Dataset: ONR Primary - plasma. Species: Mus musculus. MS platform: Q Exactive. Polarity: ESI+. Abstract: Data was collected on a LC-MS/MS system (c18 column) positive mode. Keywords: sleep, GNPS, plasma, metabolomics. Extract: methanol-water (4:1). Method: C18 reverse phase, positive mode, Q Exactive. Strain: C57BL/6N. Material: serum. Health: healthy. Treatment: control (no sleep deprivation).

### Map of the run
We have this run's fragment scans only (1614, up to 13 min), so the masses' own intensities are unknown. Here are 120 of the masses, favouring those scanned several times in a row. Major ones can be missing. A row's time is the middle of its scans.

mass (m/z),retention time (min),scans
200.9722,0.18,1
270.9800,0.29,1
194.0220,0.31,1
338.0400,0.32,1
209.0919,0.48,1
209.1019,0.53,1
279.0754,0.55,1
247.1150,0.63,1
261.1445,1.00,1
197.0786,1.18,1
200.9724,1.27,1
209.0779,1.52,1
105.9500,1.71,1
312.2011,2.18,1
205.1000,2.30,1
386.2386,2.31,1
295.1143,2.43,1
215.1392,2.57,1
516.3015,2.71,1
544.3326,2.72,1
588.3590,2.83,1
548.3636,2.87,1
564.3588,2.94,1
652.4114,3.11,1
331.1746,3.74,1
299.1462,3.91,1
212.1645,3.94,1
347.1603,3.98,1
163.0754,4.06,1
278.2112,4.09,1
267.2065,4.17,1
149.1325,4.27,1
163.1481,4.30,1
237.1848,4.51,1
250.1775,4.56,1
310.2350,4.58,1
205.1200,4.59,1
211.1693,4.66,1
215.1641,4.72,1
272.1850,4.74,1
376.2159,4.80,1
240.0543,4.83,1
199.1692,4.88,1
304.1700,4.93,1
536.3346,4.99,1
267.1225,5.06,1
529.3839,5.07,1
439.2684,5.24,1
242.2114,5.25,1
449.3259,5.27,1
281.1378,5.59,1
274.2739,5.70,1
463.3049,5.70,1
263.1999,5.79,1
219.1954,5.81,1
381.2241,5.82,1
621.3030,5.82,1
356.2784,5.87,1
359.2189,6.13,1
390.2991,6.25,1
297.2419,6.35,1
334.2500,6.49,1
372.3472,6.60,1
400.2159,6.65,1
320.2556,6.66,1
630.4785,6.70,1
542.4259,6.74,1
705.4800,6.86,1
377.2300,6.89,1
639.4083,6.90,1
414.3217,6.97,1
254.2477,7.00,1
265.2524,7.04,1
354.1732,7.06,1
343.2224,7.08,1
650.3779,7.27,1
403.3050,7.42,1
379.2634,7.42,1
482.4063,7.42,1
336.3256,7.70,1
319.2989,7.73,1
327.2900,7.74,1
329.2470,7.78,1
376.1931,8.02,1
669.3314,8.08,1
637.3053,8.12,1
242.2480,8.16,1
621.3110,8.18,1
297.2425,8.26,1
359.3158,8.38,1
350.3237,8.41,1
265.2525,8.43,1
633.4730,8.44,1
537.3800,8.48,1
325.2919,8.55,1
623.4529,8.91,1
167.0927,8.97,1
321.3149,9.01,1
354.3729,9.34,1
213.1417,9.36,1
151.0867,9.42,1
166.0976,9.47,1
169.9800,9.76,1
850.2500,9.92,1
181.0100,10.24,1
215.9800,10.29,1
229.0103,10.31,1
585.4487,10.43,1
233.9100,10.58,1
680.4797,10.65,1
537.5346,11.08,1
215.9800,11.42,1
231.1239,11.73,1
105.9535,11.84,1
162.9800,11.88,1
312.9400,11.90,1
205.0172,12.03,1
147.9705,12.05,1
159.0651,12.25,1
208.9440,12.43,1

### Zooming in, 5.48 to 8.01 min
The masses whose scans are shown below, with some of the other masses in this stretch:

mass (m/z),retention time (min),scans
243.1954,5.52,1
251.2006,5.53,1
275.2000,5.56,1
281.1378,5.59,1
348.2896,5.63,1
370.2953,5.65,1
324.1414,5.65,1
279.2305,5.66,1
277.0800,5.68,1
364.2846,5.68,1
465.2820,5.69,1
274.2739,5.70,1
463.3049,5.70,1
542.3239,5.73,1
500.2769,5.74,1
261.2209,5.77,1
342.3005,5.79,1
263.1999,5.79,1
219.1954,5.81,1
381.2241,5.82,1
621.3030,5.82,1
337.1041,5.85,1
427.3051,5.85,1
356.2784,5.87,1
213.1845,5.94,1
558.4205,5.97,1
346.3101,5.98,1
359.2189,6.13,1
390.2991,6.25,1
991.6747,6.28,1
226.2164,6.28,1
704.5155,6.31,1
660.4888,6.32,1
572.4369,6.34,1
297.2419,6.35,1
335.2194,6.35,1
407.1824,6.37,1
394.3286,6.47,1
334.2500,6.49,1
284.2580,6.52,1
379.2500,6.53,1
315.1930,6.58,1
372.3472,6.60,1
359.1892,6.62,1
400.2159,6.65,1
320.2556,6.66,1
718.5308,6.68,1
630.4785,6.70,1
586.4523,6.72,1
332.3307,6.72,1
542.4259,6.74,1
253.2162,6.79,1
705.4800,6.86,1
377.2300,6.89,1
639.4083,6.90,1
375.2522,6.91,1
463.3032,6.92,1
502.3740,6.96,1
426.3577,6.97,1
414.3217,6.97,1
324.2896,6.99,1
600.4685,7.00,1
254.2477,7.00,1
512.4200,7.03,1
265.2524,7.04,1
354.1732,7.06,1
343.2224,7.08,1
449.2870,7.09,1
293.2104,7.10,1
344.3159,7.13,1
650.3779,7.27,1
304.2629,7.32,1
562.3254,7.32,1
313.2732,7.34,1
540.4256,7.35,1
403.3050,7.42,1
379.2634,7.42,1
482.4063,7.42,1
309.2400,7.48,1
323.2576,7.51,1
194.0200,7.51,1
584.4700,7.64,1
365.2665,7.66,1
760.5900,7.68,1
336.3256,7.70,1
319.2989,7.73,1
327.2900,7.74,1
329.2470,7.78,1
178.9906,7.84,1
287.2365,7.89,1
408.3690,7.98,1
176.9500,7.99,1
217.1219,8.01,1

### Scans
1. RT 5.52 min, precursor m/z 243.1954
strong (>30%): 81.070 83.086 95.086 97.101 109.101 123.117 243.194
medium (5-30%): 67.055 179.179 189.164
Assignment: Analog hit: FA 18:2;O | [M+H]+ | delta -54.0470 | -C4H6. 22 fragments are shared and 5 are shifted. Ion C14H27O3+, neutral C14H26O3. The formula is firmer than the structure.
Fragment ions: 67.055: C5H7+ (loss of C9H20O3) | 81.070: C6H9+ (loss of C8H18O3) | 83.086: C6H11+ (loss of C8H16O3) | 95.086: C7H11+ (loss of C7H16O3) | 97.101: C7H13+ (loss of C7H14O3) | 109.101: C8H13+ (loss of C6H14O3) | 123.117: C9H15+ (loss of C5H12O3) | 189.164: C14H21+ (loss of 3 H2O) | 243.194: C14H27O3+ precursor

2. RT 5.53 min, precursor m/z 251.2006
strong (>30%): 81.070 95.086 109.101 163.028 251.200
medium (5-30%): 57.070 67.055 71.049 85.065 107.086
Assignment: Composition C16H27O2+; not identified further.
Candidates for C16H26O2 [M+H]+, with the chance of each: hexadeca-3,5-diene-2,15-dione, CC(=O)C=CC=CCCCCCCCCC(C)=O (0.28) | none of these (0.72)
Fragment ions: 57.070: C4H9+ (loss of C12H18O2) | 67.055: C5H7+ (loss of C11H20O2) | 71.049: C4H7O+ (loss of C12H20O) | 81.070: C6H9+ (loss of C10H18O2) | 85.065: C5H9O+ (loss of C11H18O) | 95.086: C7H11+ (loss of C9H16O2) | 107.086: C8H11+ (loss of C8H16O2) | 109.101: C8H13+ (loss of C8H14O2) | 251.200: C16H27O2+ precursor

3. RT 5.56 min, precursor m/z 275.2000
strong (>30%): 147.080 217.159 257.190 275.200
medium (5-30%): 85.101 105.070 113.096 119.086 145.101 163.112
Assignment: Composition C18H27O2+; not identified further.
Fragment ions: 85.101: C6H13+ (loss of C12H14O2) | 105.070: C8H9+ (loss of C10H18O2) | 113.096: C7H13O+ (loss of C11H14O) | 119.086: C9H11+ (loss of C9H16O2) | 145.101: C11H13+ (loss of C7H14O2) | 147.080: C10H11O+ (loss of C8H16O) | 163.112: C11H15O+ (loss of C7H12O) | 217.159: C15H21O+ (loss of C3H6O) | 257.190: C18H25O+ (loss of H2O) | 275.200: C18H27O2+ precursor

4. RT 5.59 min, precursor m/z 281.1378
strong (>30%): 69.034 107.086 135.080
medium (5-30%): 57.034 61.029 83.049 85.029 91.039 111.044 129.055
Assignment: Composition C15H21O5+; not identified further.
Candidates for C15H22O6 [M+H-H2O]+, with the chance of each: Cc1ccc(C2OC(CO)C(O)C(C(O)CO)O2)cc1C (0.27) | Cc1ccc(C2OCC(O)C(C(O)C(O)CO)O2)cc1C (0.09) | Cc1ccc(C2OCC(O)C(C(O)C(O)CO)O2)c(C)c1 (0.07) | none of these (0.57)
Fragment ions: 57.034: C3H5O+ | 61.029: C2H5O2+ | 69.034: C4H5O+ | 83.049: C5H7O+ (loss of C10H14O4) | 85.029: C4H5O2+ (loss of C11H16O3) | 91.039: C3H7O3+ (loss of C12H14O2) | 107.086: C8H11+ (loss of C7H10O5) | 111.044: C6H7O2+ (loss of C9H14O3) | 129.055: C6H9O3+ (loss of C9H12O2) | 135.080: C9H11O+ (loss of C6H10O4)

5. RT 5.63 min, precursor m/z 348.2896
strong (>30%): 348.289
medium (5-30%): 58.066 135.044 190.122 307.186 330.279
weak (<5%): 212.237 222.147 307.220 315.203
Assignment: Composition C22H38NO2+; not identified further.
Fragment ions: 58.066: C3H8N+ | 135.044: C8H7O2+ | 190.122: C12H16NO+ (loss of C10H22O) | 212.237: C14H30N+ (loss of C8H8O2) | 330.279: C22H36NO+ (loss of H2O) | 348.289: C22H38NO2+ precursor

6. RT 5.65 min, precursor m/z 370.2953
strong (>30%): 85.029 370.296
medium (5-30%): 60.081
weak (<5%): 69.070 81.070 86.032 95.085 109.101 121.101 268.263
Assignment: Composition C21H40NO4+; not identified further. Class: Fatty Acyls.
Fragment ions: 60.081: C3H10N+ | 85.029: C4H5O2+ | 370.296: C21H40NO4+ precursor

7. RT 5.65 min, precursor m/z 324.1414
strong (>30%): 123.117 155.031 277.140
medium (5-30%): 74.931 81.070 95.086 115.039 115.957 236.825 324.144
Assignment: Likely formula C14H23NO6 ([M+Na]+, ion C14H23NNaO6+). Class: Fatty Acyls.
Fragment ions: 81.070: C6H9+ | 95.086: C7H11+ | 115.039: C5H7O3+ | 123.117: C9H15+ | 155.031: C5H8NaO4+ (loss of C9H15NO2) | 324.144: C14H23NNaO6+ precursor

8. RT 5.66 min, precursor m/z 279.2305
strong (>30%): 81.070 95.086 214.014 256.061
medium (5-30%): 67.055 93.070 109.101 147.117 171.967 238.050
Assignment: Fragments with one fitting formula: 147.117 C11H15+, 109.101 C8H13+, 95.086 C7H11+, 93.070 C7H9+, 81.070 C6H9+, 67.055 C5H7+.

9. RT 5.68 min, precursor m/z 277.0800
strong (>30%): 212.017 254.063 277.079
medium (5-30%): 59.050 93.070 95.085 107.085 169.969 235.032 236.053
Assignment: Fragments with one fitting formula: 107.085 C8H11+, 95.085 C7H11+, 93.070 C7H9+, 59.050 C3H7O+.

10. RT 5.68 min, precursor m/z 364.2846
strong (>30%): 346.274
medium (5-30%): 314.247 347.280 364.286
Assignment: Likely formula C22H37NO3 ([M+H]+, ion C22H38NO3+).
Fragment ions: 346.274: C22H36NO2+ (loss of H2O) | 364.286: C22H38NO3+ precursor

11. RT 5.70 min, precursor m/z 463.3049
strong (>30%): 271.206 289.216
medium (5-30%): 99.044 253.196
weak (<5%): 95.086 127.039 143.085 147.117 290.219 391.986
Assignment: Likely formula C27H42O6 ([M+H]+, ion C27H43O6+).
Fragment ions: 95.086: C7H11+ | 99.044: C5H7O2+ | 127.039: C6H7O3+ | 143.085: C11H11+ | 147.117: C11H15+ | 253.196: C19H25+ | 271.206: C19H27O+ (loss of C8H16O5) | 289.216: C19H29O2+ (loss of C8H14O4)

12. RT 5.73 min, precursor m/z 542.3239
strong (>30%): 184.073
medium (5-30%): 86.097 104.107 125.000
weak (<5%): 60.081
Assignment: LPC 20:5, C28H48NO7P, [M+H]+; lysophosphatidylcholine by its class-specific fragments. Double-bond position and branching are not determined.
Fragment ions: 60.081: C3H10N+ | 86.097: C5H12N+ | 104.107: C5H14NO+ | 125.000: C2H6O4P+ | 184.073: C5H15NO4P+

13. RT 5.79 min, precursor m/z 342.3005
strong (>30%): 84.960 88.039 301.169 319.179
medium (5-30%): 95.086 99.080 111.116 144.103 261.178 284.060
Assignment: Tentative composition C20H40NO3+. Some main peaks are unassigned, so the spectrum may be mixed.

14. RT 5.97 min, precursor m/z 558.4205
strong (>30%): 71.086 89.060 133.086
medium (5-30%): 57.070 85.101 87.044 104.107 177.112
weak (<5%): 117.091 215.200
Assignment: Composition C27H60NO10+; not identified further. Class: Organooxygen compounds.
Fragment ions: 57.070: C4H9+ | 71.086: C5H11+ | 85.101: C6H13+ | 87.044: C4H7O2+ | 89.060: C4H9O2+ | 117.091: C6H13O2+ | 133.086: C6H13O3+ | 177.112: C8H17O4+ | 215.200: C13H27O2+

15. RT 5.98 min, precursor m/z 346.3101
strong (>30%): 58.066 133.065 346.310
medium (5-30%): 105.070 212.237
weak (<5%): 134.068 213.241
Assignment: Likely formula C23H40NO ([M]+, ion C23H40NO+). Class: Benzene and substituted derivatives.
Candidates for C23H40NO [M]+, with the chance of each: CCCCCCCCCCCC[N+](C)(C)Cc1ccc(C(C)=O)cc1 (in silico) (0.20) | dodecyl-dimethyl-[(2R)-1-oxo-1-phenylpropan-2-yl]azanium, CCCCCCCCCCCC[N+](C)(C)C(C)C(=O)c1ccccc1 (0.03) | none of these (0.77)
Fragment ions: 58.066: C3H8N+ | 105.070: C8H9+ | 133.065: C9H9O+ | 212.237: C14H30N+ (loss of C9H10O) | 346.310: C23H40NO+ precursor

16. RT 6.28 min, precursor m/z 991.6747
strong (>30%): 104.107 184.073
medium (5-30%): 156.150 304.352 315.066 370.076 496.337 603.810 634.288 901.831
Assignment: Likely the lipid LPC 16:0 (C24H50NO7P, [2M+H]+). This ion alone may not settle the call.
Fragment ions: 104.107: C5H14NO+ | 184.073: C5H15NO4P+

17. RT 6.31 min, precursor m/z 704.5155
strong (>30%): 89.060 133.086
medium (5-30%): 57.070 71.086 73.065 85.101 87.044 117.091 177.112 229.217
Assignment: Likely formula C34H70O13 ([M+NH4]+, ion C34H74NO13+). Class: Organooxygen compounds.
Candidates for C34H70O13 [M+NH4]+, with the chance of each: CCCCCCCCCCOCCOCCOCCOCCOCCOCCOCCOCCOCCOCCOCCOCCO (0.52) | none of these (0.48)
Fragment ions: 57.070: C4H9+ | 71.086: C5H11+ | 73.065: C4H9O+ | 85.101: C6H13+ | 87.044: C4H7O2+ | 89.060: C4H9O2+ | 117.091: C6H13O2+ | 133.086: C6H13O3+ | 177.112: C8H17O4+ | 229.217: C14H29O2+

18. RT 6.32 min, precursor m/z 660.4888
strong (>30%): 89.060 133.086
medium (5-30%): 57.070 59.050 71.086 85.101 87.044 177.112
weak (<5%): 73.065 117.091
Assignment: Likely formula C32H66O12 ([M+NH4]+, ion C32H70NO12+). Class: Organooxygen compounds.
Candidates for C32H66O12 [M+NH4]+, with the chance of each: CCCCCCCCCCOCCOCCOCCOCCOCCOCCOCCOCCOCCOCCOCCO (0.59) | none of these (0.41)
Fragment ions: 57.070: C4H9+ | 59.050: C3H7O+ | 71.086: C5H11+ | 73.065: C4H9O+ | 85.101: C6H13+ | 87.044: C4H7O2+ | 89.060: C4H9O2+ | 117.091: C6H13O2+ | 133.086: C6H13O3+ | 177.112: C8H17O4+

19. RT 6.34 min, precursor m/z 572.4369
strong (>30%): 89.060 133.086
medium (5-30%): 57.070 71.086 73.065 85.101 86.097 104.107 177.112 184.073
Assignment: Composition C28H62NO10+; not identified further. Class: Organooxygen compounds.
Fragment ions: 57.070: C4H9+ | 71.086: C5H11+ | 73.065: C4H9O+ | 85.101: C6H13+ | 89.060: C4H9O2+ | 133.086: C6H13O3+ | 177.112: C8H17O4+

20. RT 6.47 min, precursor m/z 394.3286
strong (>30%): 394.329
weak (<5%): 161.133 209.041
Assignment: Composition C22H45NNaO3+; not identified further. This ion alone may not settle the call.
Fragment ions: 161.133: C12H17+ | 394.329: C22H45NNaO3+ precursor

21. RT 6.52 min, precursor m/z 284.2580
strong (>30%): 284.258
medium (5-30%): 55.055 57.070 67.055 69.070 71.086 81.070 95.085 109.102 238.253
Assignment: Tentative composition C17H34NO2+.
Fragment ions: 55.055: C4H7+ | 57.070: C4H9+ | 67.055: C5H7+ | 69.070: C5H9+ | 71.086: C5H11+ | 81.070: C6H9+ | 95.085: C7H11+ (loss of C10H23NO2) | 109.102: C8H13+ (loss of C9H21NO2) | 238.253: C16H32N+ (loss of CH2O2) | 284.258: C17H34NO2+ precursor

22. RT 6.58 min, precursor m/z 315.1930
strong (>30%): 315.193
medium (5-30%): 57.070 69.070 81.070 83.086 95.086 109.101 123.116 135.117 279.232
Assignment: Composition C18H28NaO3+; not identified further. This ion alone may not settle the call.
Fragment ions: 57.070: C4H9+ | 69.070: C5H9+ | 81.070: C6H9+ | 83.086: C6H11+ | 95.086: C7H11+ | 109.101: C8H13+ | 123.116: C9H15+ (loss of C9H13NaO3) | 135.117: C10H15+ (loss of C8H13NaO3) | 315.193: C18H28NaO3+ precursor

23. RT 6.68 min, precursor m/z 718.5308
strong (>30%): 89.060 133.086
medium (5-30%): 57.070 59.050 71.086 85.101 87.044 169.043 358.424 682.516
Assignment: Likely formula C35H72O13 ([M+NH4]+, ion C35H76NO13+). Class: Organooxygen compounds.
Candidates for C35H72O13 [M+NH4]+, with the chance of each: CCCCCCCCCCCOCCOCCOCCOCCOCCOCCOCCOCCOCCOCCOCCOCCO (0.48) | none of these (0.52)
Fragment ions: 57.070: C4H9+ | 59.050: C3H7O+ | 71.086: C5H11+ | 85.101: C6H13+ | 87.044: C4H7O2+ | 89.060: C4H9O2+ | 133.086: C6H13O3+

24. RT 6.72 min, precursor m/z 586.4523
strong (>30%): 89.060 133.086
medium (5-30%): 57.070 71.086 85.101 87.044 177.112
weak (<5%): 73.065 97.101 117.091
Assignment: Likely formula C29H60O10 ([M+NH4]+, ion C29H64NO10+). Class: Organooxygen compounds.
Candidates for C29H60O10 [M+NH4]+, with the chance of each: CCCCCCCCCCCOCCOCCOCCOCCOCCOCCOCCOCCOCCO (0.58) | none of these (0.42)
Fragment ions: 57.070: C4H9+ | 71.086: C5H11+ | 85.101: C6H13+ | 87.044: C4H7O2+ | 89.060: C4H9O2+ | 133.086: C6H13O3+ | 177.112: C8H17O4+

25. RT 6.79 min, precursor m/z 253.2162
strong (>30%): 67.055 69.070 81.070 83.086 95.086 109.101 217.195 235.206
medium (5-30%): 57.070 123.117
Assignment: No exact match. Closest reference: FA 18:2;O ([M+H-H2O]+ 279.2319), shifted by -26.0157 (-C2H2). 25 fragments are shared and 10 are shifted. That gives C16H29O2+. The formula is firmer than the structure.
Fragment ions: 57.070: C4H9+ (loss of C12H20O2) | 67.055: C5H7+ (loss of C11H22O2) | 69.070: C5H9+ (loss of C11H20O2) | 81.070: C6H9+ (loss of C10H20O2) | 83.086: C6H11+ (loss of C10H18O2) | 95.086: C7H11+ (loss of C9H18O2) | 109.101: C8H13+ (loss of C8H16O2) | 123.117: C9H15+ (loss of C7H14O2) | 217.195: C16H25+ (loss of 2 H2O) | 235.206: C16H27O+ (loss of H2O)

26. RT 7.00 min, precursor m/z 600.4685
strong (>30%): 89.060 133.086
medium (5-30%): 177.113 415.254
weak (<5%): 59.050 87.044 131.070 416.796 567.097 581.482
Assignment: Likely Polidocanol, CCCCCCCCCCCCOCCOCCOCCOCCOCCOCCOCCOCCOCCO or a close isomer (C30H62O10, [M+NH4]+). Class: Organooxygen compounds.
Fragment ions: 89.060: C4H9O2+ | 133.086: C6H13O3+ | 177.113: C8H17O4+ | 415.254: C18H39O10+ (loss of C12H27N)

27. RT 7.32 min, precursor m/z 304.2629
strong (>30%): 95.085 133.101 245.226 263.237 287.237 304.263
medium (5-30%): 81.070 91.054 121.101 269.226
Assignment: Composition C20H34NO+; not identified further.
Fragment ions: 81.070: C6H9+ | 91.054: C7H7+ | 95.085: C7H11+ | 121.101: C9H13+ (loss of C11H21NO) | 133.101: C10H13+ (loss of C10H21NO) | 245.226: C18H29+ (loss of C2H5NO) | 263.237: C18H31O+ (loss of C2H3N) | 269.226: C20H29+ (loss of H2O + NH3) | 287.237: C20H31O+ (loss of NH3) | 304.263: C20H34NO+ precursor

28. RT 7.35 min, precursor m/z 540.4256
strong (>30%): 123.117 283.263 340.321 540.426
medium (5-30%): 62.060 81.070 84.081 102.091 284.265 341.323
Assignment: Likely formula C31H57NO6 ([M+H]+, ion C31H58NO6+). Class: Fatty Acyls.
Candidates for C31H57NO6 [M+H]+, with the chance of each: CCCCCCCCCCCCCCCC(=O)OCCN1C(C)(C)CC(OC(=O)CCC(=O)O)CC1(C)C (in silico) (0.23) | none of these (0.77)
Fragment ions: 62.060: C2H8NO+ | 81.070: C6H9+ | 84.081: C5H10N+ | 102.091: C5H12NO+ | 123.117: C9H15+ | 283.263: C18H35O2+ | 340.321: C21H42NO2+ | 540.426: C31H58NO6+ precursor

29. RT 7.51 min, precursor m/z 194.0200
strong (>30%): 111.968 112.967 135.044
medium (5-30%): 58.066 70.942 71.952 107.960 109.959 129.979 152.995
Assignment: Likely inorganic or metal-containing ion.

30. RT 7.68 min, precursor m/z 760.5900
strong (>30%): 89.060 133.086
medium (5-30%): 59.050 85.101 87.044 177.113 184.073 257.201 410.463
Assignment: Fragments with one fitting formula: 89.060 C4H9O2+, 87.044 C4H7O2+, 85.101 C6H13+, 59.050 C3H7O+.

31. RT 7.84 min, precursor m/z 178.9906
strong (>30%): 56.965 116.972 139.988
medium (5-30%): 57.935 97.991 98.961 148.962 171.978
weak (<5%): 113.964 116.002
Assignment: Likely inorganic or metal-containing ion.

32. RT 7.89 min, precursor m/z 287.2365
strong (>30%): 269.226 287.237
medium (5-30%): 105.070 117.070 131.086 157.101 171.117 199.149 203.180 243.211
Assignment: Composition C20H31O+; not identified further.
Fragment ions: 105.070: C8H9+ (loss of C12H22O) | 117.070: C9H9+ (loss of C11H22O) | 131.086: C10H11+ (loss of C10H20O) | 157.101: C12H13+ (loss of C8H18O) | 171.117: C13H15+ (loss of C7H16O) | 199.149: C15H19+ (loss of C5H12O) | 203.180: C15H23+ (loss of C5H8O) | 243.211: C18H27+ (loss of C2H4O) | 269.226: C20H29+ (loss of H2O) | 287.237: C20H31O+ precursor

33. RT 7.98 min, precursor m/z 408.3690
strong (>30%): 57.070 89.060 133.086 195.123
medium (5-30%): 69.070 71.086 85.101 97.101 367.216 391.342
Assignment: Likely formula C22H46O5 ([M+NH4]+, ion C22H50NO5+). Class: Organooxygen compounds.
Candidates for C22H46O5 [M+NH4]+, with the chance of each: 2-[2-[2-(2-tetradecoxyethoxy)ethoxy]ethoxy]ethanol, CCCCCCCCCCCCCCOCCOCCOCCOCCO (0.62) | none of these (0.38)
Fragment ions: 57.070: C4H9+ | 69.070: C5H9+ | 71.086: C5H11+ | 85.101: C6H13+ | 97.101: C7H13+ | 195.123: C8H19O5+ | 391.342: C22H47O5+ (loss of NH3)

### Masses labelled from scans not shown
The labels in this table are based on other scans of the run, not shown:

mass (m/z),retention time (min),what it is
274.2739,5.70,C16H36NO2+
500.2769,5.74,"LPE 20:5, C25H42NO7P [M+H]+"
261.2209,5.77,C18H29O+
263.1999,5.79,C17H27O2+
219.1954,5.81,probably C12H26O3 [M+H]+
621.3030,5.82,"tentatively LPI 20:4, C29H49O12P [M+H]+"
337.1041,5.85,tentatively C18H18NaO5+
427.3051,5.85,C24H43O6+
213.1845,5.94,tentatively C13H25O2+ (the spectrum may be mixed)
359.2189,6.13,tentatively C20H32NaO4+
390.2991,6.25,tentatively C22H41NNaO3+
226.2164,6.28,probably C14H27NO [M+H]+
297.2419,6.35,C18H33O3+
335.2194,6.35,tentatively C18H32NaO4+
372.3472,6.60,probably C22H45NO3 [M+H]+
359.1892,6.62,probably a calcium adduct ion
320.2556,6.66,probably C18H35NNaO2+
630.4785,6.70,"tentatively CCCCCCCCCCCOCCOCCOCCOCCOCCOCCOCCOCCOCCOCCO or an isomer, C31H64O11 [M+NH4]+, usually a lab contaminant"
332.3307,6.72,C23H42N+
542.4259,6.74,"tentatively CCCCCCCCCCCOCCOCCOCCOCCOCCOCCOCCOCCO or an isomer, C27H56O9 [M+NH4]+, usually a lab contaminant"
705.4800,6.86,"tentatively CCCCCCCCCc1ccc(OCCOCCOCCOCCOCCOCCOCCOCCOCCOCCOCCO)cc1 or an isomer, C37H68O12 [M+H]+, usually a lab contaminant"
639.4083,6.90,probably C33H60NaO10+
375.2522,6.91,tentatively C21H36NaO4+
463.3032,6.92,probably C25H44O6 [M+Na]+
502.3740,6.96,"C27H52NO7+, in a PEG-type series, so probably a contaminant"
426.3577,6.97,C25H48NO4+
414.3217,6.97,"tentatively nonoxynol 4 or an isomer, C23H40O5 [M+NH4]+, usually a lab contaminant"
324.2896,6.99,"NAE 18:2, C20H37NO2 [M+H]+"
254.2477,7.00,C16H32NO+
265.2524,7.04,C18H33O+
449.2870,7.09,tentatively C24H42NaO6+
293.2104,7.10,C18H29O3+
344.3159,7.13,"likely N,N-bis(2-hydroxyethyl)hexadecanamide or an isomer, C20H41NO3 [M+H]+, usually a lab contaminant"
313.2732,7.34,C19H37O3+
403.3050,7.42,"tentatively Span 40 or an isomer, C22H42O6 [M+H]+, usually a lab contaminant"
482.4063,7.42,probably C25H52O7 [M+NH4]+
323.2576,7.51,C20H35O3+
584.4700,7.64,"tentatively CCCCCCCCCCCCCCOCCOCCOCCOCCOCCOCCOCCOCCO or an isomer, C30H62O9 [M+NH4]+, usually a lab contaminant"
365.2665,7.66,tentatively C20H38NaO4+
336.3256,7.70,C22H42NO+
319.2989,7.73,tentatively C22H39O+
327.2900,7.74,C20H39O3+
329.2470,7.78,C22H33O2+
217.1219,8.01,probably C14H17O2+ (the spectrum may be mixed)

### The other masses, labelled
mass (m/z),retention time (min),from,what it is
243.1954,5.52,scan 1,probably C14H26O3 [M+H]+
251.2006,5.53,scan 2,C16H27O2+
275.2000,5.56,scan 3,C18H27O2+
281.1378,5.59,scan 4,C15H21O5+
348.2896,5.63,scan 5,C22H38NO2+
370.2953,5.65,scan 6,C21H40NO4+
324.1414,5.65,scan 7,probably C14H23NO6 [M+Na]+
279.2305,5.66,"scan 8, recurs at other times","unassigned (perhaps background, or a peak's tail)"
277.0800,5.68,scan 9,unassigned
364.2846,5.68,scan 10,probably C22H37NO3 [M+H]+
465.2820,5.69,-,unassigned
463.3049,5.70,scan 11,probably C27H42O6 [M+H]+
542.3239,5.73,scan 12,"LPC 20:5, C28H48NO7P [M+H]+"
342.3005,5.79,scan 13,tentatively C20H40NO3+ (the spectrum may be mixed)
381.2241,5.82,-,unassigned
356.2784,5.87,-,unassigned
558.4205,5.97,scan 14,C27H60NO10+
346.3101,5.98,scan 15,probably C23H40NO [M]+
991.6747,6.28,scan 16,"likely LPC 16:0, C24H50NO7P [2M+H]+"
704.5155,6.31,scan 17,probably C34H70O13 [M+NH4]+
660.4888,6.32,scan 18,probably C32H66O12 [M+NH4]+
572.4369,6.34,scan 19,C28H62NO10+
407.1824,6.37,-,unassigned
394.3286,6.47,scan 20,probably C22H45NNaO3+
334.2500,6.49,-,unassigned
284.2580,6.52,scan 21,tentatively C17H34NO2+
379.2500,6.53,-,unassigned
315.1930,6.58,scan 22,probably C18H28NaO3+
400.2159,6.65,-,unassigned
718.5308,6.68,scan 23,"probably C35H72O13 [M+NH4]+, in a PEG-type series, so probably a contaminant"
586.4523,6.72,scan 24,"probably C29H60O10 [M+NH4]+, in a PEG-type series, so probably a contaminant"
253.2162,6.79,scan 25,C16H29O2+
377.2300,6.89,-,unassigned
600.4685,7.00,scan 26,"likely Polidocanol or an isomer, C30H62O10 [M+NH4]+, usually a lab contaminant"
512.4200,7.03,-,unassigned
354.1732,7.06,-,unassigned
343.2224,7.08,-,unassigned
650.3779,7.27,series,"probably an ethoxylated polymer, one of a series 44.026 Da apart in neutral mass"
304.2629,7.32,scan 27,C20H34NO+
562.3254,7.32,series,"probably an ethoxylated polymer, one of a series 44.026 Da apart in neutral mass"
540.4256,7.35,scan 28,probably C31H57NO6 [M+H]+
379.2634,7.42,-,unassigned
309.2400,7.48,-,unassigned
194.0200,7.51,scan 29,probably an inorganic or metal-containing ion
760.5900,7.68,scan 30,unassigned
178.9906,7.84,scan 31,probably an inorganic or metal-containing ion
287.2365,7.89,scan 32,C20H31O+
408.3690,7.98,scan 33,probably C22H46O5 [M+NH4]+
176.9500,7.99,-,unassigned